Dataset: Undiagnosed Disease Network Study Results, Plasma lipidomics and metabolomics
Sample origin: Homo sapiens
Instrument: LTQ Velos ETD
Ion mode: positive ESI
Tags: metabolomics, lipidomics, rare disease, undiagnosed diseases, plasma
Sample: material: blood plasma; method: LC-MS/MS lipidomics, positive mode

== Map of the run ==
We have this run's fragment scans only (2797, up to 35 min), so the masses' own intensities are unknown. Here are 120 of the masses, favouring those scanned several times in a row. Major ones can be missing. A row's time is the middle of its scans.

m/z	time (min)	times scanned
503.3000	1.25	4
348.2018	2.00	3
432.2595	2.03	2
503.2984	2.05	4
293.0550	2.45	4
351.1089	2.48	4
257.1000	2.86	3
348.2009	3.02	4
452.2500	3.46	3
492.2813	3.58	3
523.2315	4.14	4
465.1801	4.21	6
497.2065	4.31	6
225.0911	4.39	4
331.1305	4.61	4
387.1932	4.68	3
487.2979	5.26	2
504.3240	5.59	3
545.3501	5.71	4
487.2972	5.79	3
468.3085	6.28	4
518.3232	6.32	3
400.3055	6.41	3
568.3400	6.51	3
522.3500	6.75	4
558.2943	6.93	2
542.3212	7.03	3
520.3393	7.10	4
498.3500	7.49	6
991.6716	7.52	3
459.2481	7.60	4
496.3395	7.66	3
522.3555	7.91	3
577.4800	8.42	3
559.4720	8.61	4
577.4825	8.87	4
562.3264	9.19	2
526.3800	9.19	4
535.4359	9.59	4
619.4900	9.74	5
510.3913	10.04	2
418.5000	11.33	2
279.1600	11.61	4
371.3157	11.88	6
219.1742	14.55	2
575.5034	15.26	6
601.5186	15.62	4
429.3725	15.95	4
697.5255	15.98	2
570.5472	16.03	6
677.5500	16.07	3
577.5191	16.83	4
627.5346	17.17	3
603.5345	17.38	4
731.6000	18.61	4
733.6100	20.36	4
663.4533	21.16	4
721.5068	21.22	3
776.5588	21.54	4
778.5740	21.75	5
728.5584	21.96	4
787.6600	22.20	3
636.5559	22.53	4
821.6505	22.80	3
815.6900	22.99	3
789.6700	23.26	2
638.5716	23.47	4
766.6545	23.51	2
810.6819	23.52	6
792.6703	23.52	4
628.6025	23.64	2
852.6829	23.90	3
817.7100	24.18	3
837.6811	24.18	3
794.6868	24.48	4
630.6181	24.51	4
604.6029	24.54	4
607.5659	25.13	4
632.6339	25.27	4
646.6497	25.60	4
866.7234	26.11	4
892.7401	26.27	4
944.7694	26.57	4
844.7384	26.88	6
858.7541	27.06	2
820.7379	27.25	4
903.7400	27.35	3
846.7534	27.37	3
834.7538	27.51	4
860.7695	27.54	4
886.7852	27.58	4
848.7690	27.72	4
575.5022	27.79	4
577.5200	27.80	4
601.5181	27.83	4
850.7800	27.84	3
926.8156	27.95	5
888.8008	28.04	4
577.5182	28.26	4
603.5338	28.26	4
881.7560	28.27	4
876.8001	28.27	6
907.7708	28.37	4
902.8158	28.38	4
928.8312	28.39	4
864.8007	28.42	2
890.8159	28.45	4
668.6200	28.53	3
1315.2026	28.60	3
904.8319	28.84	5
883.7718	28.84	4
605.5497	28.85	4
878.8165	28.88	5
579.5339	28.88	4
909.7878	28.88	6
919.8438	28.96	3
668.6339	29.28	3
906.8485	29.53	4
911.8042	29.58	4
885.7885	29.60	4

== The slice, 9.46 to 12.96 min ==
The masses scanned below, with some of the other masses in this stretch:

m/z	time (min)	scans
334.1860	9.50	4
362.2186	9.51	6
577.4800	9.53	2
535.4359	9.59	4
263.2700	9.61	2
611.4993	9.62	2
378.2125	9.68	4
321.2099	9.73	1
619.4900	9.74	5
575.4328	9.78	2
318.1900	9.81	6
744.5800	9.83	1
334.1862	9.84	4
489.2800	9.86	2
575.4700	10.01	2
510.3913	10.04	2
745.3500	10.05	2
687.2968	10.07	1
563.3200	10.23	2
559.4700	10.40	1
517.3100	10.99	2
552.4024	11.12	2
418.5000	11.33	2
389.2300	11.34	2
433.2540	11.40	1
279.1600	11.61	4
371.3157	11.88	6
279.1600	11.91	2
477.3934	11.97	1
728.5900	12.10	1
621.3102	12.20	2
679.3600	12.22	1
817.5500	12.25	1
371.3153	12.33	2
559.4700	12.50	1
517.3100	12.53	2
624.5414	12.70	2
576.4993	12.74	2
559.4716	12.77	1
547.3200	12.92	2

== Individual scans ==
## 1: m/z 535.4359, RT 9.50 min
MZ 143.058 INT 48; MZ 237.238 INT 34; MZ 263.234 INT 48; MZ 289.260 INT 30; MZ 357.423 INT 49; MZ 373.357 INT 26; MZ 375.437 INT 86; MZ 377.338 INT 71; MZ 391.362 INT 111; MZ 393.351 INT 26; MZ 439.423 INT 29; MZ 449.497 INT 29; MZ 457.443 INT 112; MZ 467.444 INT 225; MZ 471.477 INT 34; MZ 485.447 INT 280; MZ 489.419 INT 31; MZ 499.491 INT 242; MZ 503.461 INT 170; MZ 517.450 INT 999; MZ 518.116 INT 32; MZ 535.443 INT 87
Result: Tentative composition C33H59O5+. This scan alone may not settle the call. Much of the strong signal is not assigned to this ion.

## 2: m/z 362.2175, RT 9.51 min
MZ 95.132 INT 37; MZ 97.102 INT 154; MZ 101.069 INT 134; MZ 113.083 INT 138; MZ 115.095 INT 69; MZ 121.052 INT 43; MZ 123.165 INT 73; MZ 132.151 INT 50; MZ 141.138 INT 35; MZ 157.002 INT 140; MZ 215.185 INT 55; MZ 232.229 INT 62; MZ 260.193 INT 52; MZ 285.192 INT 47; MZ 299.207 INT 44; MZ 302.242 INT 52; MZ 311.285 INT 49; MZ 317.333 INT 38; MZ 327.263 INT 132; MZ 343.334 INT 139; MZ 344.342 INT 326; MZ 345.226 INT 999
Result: Ion formula C17H32NO7+; adduct and structure open. This scan alone may not settle the call. Much of the strong signal is not assigned to this ion.

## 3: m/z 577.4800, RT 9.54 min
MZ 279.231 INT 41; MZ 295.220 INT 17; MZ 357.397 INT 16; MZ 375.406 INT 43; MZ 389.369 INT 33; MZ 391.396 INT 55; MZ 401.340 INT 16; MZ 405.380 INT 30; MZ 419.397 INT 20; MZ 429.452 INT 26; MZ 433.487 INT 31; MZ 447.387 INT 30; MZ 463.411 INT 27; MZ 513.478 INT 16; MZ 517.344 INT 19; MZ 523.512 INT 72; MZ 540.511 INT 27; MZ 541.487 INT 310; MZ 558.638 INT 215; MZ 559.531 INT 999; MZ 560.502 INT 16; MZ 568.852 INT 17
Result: Ion formula C36H65O5+; adduct and structure open. This scan alone may not settle the call.

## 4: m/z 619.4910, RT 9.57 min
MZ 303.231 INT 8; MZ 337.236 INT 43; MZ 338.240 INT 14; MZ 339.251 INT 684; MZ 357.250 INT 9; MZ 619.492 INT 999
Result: Tentative composition C36H68NaO6+. This scan alone may not settle the call.
Annotated peaks:
  619.492 C36H68NaO6+ precursor
  339.251 C18H36NaO4+

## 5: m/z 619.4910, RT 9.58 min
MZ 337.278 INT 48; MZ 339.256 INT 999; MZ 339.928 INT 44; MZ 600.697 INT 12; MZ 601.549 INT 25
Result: Tentative composition C36H68NaO6+. This scan alone may not settle the call.

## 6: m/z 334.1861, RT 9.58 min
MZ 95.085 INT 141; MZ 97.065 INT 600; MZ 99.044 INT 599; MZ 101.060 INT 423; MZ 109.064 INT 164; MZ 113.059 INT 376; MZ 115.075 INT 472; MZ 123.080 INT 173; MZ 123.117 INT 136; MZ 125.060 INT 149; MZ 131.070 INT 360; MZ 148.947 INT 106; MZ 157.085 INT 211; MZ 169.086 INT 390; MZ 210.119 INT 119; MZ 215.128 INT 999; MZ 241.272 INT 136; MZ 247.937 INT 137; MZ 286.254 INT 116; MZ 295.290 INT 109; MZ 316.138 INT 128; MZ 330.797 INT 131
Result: Tentative composition C15H28NO7+. This spectrum alone may not be enough to confirm it.
Annotated peaks:
  215.128 C11H19O4+
  169.086 C9H13O3+
  157.085 C8H13O3+
  131.070 C6H11O3+
  125.060 C7H9O2+
  123.117 C9H15+
  123.080 C8H11O+
  115.075 C6H11O2+
  113.059 C6H9O2+
  109.064 C7H9O+
  101.060 C5H9O2+
  99.044 C5H7O2+
  97.065 C6H9O+
  95.085 C7H11+

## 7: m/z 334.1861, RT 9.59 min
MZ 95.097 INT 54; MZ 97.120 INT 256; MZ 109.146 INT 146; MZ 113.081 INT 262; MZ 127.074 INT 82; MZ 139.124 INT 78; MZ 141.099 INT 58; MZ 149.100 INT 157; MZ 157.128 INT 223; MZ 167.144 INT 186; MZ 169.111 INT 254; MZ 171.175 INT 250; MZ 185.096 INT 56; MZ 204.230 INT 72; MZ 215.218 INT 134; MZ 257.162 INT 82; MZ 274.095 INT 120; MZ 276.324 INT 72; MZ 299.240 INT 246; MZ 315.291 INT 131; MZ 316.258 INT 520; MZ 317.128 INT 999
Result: By mass alone: 171.175 C11H23O+.

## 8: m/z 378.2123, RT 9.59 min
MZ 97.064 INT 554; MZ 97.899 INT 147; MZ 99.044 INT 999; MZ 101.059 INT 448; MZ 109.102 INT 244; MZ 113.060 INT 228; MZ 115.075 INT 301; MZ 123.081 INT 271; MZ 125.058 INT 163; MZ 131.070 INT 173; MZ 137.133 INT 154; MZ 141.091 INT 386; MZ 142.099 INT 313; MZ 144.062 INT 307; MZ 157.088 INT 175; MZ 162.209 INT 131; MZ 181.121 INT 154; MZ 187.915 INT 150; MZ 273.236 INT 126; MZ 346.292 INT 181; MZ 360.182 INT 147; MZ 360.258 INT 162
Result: Tentative composition C17H32NO8+. This scan alone may not settle the call.
Annotated peaks:
  157.088 C11H11N+•
  141.091 C8H13O2+
  137.133 C10H17+
  131.070 C6H11O3+
  123.081 C8H11O+
  115.075 C6H11O2+
  113.060 C6H9O2+
  109.102 C8H13+
  101.059 C5H9O2+
  99.044 C5H7O2+
  97.064 C6H9O+

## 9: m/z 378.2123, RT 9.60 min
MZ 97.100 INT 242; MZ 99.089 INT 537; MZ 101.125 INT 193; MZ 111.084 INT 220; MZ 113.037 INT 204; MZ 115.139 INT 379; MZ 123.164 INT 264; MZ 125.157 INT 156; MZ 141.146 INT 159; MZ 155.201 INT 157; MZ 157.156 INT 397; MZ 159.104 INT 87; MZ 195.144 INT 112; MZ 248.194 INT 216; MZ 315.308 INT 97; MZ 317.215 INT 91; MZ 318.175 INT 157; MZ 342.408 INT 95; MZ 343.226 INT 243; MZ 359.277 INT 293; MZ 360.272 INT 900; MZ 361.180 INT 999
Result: Tentative composition C17H32NO8+. This scan alone may not settle the call. Much of the strong signal is not assigned to this ion.

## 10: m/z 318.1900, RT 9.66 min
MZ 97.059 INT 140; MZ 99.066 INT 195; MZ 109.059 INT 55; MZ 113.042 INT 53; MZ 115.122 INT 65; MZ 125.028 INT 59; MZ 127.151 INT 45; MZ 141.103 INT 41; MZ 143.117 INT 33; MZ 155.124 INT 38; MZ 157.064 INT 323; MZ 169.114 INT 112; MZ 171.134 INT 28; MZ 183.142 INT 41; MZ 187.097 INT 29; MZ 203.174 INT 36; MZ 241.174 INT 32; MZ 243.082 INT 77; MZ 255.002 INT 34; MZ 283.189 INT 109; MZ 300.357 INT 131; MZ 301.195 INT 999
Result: Ion formula C15H28NO6+; adduct and structure open. This scan alone may not settle the call. Much of the strong signal is not assigned to this ion.

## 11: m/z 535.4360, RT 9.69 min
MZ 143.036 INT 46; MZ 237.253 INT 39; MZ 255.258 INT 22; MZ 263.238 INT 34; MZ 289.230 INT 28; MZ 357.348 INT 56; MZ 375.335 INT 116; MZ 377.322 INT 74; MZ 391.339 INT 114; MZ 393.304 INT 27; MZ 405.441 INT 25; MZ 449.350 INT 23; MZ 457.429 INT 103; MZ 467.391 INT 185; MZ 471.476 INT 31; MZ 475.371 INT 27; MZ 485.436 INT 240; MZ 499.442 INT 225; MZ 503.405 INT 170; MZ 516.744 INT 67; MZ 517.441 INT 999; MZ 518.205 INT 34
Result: Tentative composition C33H59O5+. This scan alone may not settle the call. Much of the strong signal is not assigned to this ion.

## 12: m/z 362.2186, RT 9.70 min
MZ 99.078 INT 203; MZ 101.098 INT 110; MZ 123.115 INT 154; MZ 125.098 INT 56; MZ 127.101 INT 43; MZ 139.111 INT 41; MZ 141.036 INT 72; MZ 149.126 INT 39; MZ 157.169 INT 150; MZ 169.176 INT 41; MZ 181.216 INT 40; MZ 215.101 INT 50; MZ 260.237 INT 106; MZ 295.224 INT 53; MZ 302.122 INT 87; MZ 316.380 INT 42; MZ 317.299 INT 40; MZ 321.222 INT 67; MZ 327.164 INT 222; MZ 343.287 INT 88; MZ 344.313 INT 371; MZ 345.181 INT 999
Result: Ion formula C17H32NO7+; adduct and structure open. This scan alone may not settle the call.

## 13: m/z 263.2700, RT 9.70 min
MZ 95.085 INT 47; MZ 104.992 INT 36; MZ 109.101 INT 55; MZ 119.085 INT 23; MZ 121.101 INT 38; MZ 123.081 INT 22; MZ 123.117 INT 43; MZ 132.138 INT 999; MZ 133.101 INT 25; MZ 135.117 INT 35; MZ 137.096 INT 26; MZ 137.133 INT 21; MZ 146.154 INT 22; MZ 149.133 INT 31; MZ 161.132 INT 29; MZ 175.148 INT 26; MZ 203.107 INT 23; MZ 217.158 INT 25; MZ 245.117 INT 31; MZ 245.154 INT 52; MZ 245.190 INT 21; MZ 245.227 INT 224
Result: Tentative composition C14H35N2O2+.
Annotated peaks:
  132.138 C7H18NO+
  123.117 C9H15+
  109.101 C8H13+
  95.085 C7H11+

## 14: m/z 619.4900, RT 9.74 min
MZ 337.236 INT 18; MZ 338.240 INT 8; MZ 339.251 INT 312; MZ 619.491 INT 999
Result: Tentative composition C36H68NaO6+. This scan alone may not settle the call.
Annotated peaks:
  619.491 C36H68NaO6+ precursor
  339.251 C18H36NaO4+
  337.236 C18H34NaO4+

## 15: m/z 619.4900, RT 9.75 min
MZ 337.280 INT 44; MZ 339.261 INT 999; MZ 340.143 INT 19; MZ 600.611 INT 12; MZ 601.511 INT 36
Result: Tentative composition C36H68NaO6+. This scan alone may not settle the call. Much of the strong signal is not assigned to this ion.

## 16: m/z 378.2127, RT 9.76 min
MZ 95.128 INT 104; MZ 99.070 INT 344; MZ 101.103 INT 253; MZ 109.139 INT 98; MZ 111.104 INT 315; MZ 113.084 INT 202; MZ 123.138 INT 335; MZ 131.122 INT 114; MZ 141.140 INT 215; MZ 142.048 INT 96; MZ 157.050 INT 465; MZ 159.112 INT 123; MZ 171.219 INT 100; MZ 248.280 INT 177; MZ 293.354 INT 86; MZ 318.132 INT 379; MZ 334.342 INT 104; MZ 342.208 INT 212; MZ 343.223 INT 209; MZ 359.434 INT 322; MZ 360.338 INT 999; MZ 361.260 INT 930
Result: Tentative composition C17H32NO8+. This scan alone may not settle the call. Much of the strong signal is not assigned to this ion.

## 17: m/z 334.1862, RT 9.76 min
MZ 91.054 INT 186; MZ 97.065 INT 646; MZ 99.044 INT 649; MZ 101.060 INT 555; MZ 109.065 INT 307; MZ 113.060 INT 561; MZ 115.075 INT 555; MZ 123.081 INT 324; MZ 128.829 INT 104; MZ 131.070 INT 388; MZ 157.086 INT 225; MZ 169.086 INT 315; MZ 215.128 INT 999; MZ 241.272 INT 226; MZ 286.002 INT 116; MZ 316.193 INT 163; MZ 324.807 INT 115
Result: Tentative composition C15H28NO7+. This spectrum alone may not be enough to confirm it.
Annotated peaks:
  215.128 C11H19O4+
  169.086 C9H13O3+
  157.086 C8H13O3+
  131.070 C6H11O3+
  123.081 C8H11O+
  115.075 C6H11O2+
  113.060 C6H9O2+
  109.065 C7H9O+
  101.060 C5H9O2+
  99.044 C5H7O2+
  97.065 C6H9O+
  91.054 C7H7+

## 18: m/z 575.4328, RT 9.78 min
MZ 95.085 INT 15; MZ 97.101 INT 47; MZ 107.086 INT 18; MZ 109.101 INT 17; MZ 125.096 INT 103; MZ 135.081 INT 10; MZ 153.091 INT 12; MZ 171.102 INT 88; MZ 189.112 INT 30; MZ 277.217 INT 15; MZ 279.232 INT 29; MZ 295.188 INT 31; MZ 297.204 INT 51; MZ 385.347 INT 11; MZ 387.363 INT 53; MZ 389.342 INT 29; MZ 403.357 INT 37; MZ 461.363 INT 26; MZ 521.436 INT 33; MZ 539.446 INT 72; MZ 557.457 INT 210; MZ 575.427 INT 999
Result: By mass alone: 171.102 C9H15O3+, 153.091 C9H13O2+, 125.096 C8H13O+, 109.101 C8H13+, 107.086 C8H11+, 97.101 C7H13+, 95.085 C7H11+.

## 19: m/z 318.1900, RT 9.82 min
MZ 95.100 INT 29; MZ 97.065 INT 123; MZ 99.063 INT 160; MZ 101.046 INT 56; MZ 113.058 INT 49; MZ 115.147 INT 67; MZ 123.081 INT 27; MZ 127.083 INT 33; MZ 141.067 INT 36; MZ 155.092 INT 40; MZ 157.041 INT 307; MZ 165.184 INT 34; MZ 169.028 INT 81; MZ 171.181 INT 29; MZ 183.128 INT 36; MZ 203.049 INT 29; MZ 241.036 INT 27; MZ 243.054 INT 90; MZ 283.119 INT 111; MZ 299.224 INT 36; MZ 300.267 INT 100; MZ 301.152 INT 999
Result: Ion formula C15H28NO6+; adduct and structure open. This scan alone may not settle the call.

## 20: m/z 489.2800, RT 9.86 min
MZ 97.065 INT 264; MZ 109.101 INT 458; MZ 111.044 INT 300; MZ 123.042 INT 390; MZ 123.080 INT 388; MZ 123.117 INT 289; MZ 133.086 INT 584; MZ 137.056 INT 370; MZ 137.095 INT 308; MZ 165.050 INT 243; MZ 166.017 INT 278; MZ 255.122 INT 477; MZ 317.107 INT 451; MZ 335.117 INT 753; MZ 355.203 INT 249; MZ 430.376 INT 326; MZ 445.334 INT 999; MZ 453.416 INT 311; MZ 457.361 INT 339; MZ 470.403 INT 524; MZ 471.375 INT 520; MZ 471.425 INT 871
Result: By mass alone: 133.086 C6H13O3+, 123.117 C9H15+, 109.101 C8H13+, 97.065 C6H9O+. Possible markers: 133.086 (polyethylene glycol unit).

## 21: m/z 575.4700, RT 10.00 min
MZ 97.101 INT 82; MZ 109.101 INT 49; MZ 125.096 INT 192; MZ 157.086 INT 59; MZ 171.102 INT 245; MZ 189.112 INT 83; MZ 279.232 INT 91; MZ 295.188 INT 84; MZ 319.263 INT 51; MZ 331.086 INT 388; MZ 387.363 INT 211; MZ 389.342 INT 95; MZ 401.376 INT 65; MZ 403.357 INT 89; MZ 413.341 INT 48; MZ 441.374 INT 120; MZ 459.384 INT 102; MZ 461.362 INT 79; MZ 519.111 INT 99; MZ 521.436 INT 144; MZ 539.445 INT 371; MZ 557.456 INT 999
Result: Ion formula C36H63O5+; adduct and structure open.
Annotated peaks:
  557.456 C36H61O4+ (loss of H2O)
  539.445 C36H59O3+ (loss of 2 H2O)
  521.436 C36H57O2+ (loss of 3 H2O)
  461.362 C29H49O4+
  459.384 C30H51O3+
  441.374 C30H49O2+
  413.341 C28H45O2+
  403.357 C27H47O2+
  401.376 C28H49O+
  389.342 C26H45O2+
  387.363 C27H47O+
  319.263 C21H35O2+
  279.232 C18H31O2+
  189.112 C9H17O4+
  171.102 C9H15O3+
  157.086 C8H13O3+
  125.096 C8H13O+
  109.101 C8H13+
  97.101 C7H13+

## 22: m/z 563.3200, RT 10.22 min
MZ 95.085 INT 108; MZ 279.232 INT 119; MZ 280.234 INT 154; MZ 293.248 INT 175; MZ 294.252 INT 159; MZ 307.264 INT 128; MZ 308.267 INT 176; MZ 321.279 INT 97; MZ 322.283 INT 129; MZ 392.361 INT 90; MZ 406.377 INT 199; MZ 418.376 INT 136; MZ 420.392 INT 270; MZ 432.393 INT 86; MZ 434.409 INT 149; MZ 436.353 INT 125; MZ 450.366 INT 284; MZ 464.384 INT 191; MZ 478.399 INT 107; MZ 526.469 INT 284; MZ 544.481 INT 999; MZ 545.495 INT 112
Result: By mass alone: 95.085 C7H11+.

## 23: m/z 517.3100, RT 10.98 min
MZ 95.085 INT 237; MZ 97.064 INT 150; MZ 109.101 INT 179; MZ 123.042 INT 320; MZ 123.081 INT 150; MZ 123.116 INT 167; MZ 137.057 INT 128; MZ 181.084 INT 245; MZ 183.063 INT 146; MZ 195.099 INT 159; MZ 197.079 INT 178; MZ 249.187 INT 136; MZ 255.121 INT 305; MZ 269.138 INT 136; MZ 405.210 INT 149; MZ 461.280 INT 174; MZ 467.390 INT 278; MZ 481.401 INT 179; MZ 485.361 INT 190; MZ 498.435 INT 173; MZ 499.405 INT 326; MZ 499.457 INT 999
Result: By mass alone: 123.116 C9H15+, 123.081 C8H11O+, 109.101 C8H13+, 95.085 C7H11+.

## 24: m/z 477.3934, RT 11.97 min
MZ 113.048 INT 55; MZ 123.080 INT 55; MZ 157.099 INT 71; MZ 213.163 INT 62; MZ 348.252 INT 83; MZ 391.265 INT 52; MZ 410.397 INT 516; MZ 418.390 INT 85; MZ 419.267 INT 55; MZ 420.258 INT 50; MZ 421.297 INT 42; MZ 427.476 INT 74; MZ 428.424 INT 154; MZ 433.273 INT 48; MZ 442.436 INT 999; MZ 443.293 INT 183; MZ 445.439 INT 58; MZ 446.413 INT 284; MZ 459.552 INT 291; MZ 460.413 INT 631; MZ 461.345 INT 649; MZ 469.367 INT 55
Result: Tentative composition C30H53O4+. Much of the strong signal is not assigned to this ion.

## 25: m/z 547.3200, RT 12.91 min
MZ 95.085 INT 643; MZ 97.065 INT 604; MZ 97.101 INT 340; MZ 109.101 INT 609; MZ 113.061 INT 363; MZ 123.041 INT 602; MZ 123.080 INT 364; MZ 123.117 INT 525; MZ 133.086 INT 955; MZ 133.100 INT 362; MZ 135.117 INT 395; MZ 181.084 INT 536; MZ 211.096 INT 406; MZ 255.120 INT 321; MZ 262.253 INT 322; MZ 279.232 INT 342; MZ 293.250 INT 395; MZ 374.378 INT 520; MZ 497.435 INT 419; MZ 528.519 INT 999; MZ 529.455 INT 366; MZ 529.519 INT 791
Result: By mass alone: 135.117 C10H15+, 133.086 C6H13O3+, 123.117 C9H15+, 109.101 C8H13+, 97.101 C7H13+, 97.065 C6H9O+, 95.085 C7H11+. Possible markers: 133.086 (polyethylene glycol unit).

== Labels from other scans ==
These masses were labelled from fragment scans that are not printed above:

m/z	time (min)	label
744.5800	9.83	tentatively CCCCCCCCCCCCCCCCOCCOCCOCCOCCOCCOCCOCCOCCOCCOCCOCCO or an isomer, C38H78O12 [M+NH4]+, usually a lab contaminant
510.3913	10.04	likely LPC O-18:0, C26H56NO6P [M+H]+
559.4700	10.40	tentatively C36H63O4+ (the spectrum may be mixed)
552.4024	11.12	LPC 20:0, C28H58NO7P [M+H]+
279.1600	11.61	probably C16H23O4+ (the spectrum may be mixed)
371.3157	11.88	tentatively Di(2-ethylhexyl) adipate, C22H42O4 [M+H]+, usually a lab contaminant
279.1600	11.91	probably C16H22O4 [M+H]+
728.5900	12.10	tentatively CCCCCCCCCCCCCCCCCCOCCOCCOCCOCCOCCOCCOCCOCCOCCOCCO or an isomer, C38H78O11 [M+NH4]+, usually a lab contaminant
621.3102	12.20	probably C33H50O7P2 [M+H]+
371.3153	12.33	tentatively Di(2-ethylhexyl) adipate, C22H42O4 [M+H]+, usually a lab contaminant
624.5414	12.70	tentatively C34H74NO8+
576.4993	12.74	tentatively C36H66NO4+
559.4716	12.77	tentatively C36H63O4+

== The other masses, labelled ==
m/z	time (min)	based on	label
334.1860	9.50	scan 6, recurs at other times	tentatively C15H28NO7+ (perhaps background, or a peak's tail)
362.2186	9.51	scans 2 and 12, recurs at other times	probably C17H32NO7+ (the spectrum may be mixed) (perhaps background, or a peak's tail)
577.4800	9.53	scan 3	probably C36H65O5+
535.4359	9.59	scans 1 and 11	tentatively C33H59O5+ (the spectrum may be mixed)
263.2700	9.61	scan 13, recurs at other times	tentatively C14H35N2O2+ (perhaps background, or a peak's tail)
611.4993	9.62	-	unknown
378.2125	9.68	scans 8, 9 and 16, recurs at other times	tentatively C17H32NO8+ (perhaps background, or a peak's tail)
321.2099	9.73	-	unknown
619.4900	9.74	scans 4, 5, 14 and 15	tentatively C36H68NaO6+
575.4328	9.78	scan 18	unknown
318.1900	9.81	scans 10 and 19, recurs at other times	probably C15H28NO6+ (the spectrum may be mixed) (perhaps background, or a peak's tail)
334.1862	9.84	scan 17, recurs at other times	tentatively C15H28NO7+ (perhaps background, or a peak's tail)
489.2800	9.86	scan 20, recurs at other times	unknown (perhaps background, or a peak's tail)
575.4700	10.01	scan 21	C36H63O5+
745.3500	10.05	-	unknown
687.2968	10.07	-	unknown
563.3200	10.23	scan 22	unknown
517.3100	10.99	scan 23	unknown
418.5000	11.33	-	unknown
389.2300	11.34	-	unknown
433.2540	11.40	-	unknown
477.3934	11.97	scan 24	tentatively C30H53O4+ (the spectrum may be mixed)
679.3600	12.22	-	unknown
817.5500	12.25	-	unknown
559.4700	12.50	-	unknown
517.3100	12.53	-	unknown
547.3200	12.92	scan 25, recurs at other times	unknown (perhaps background, or a peak's tail)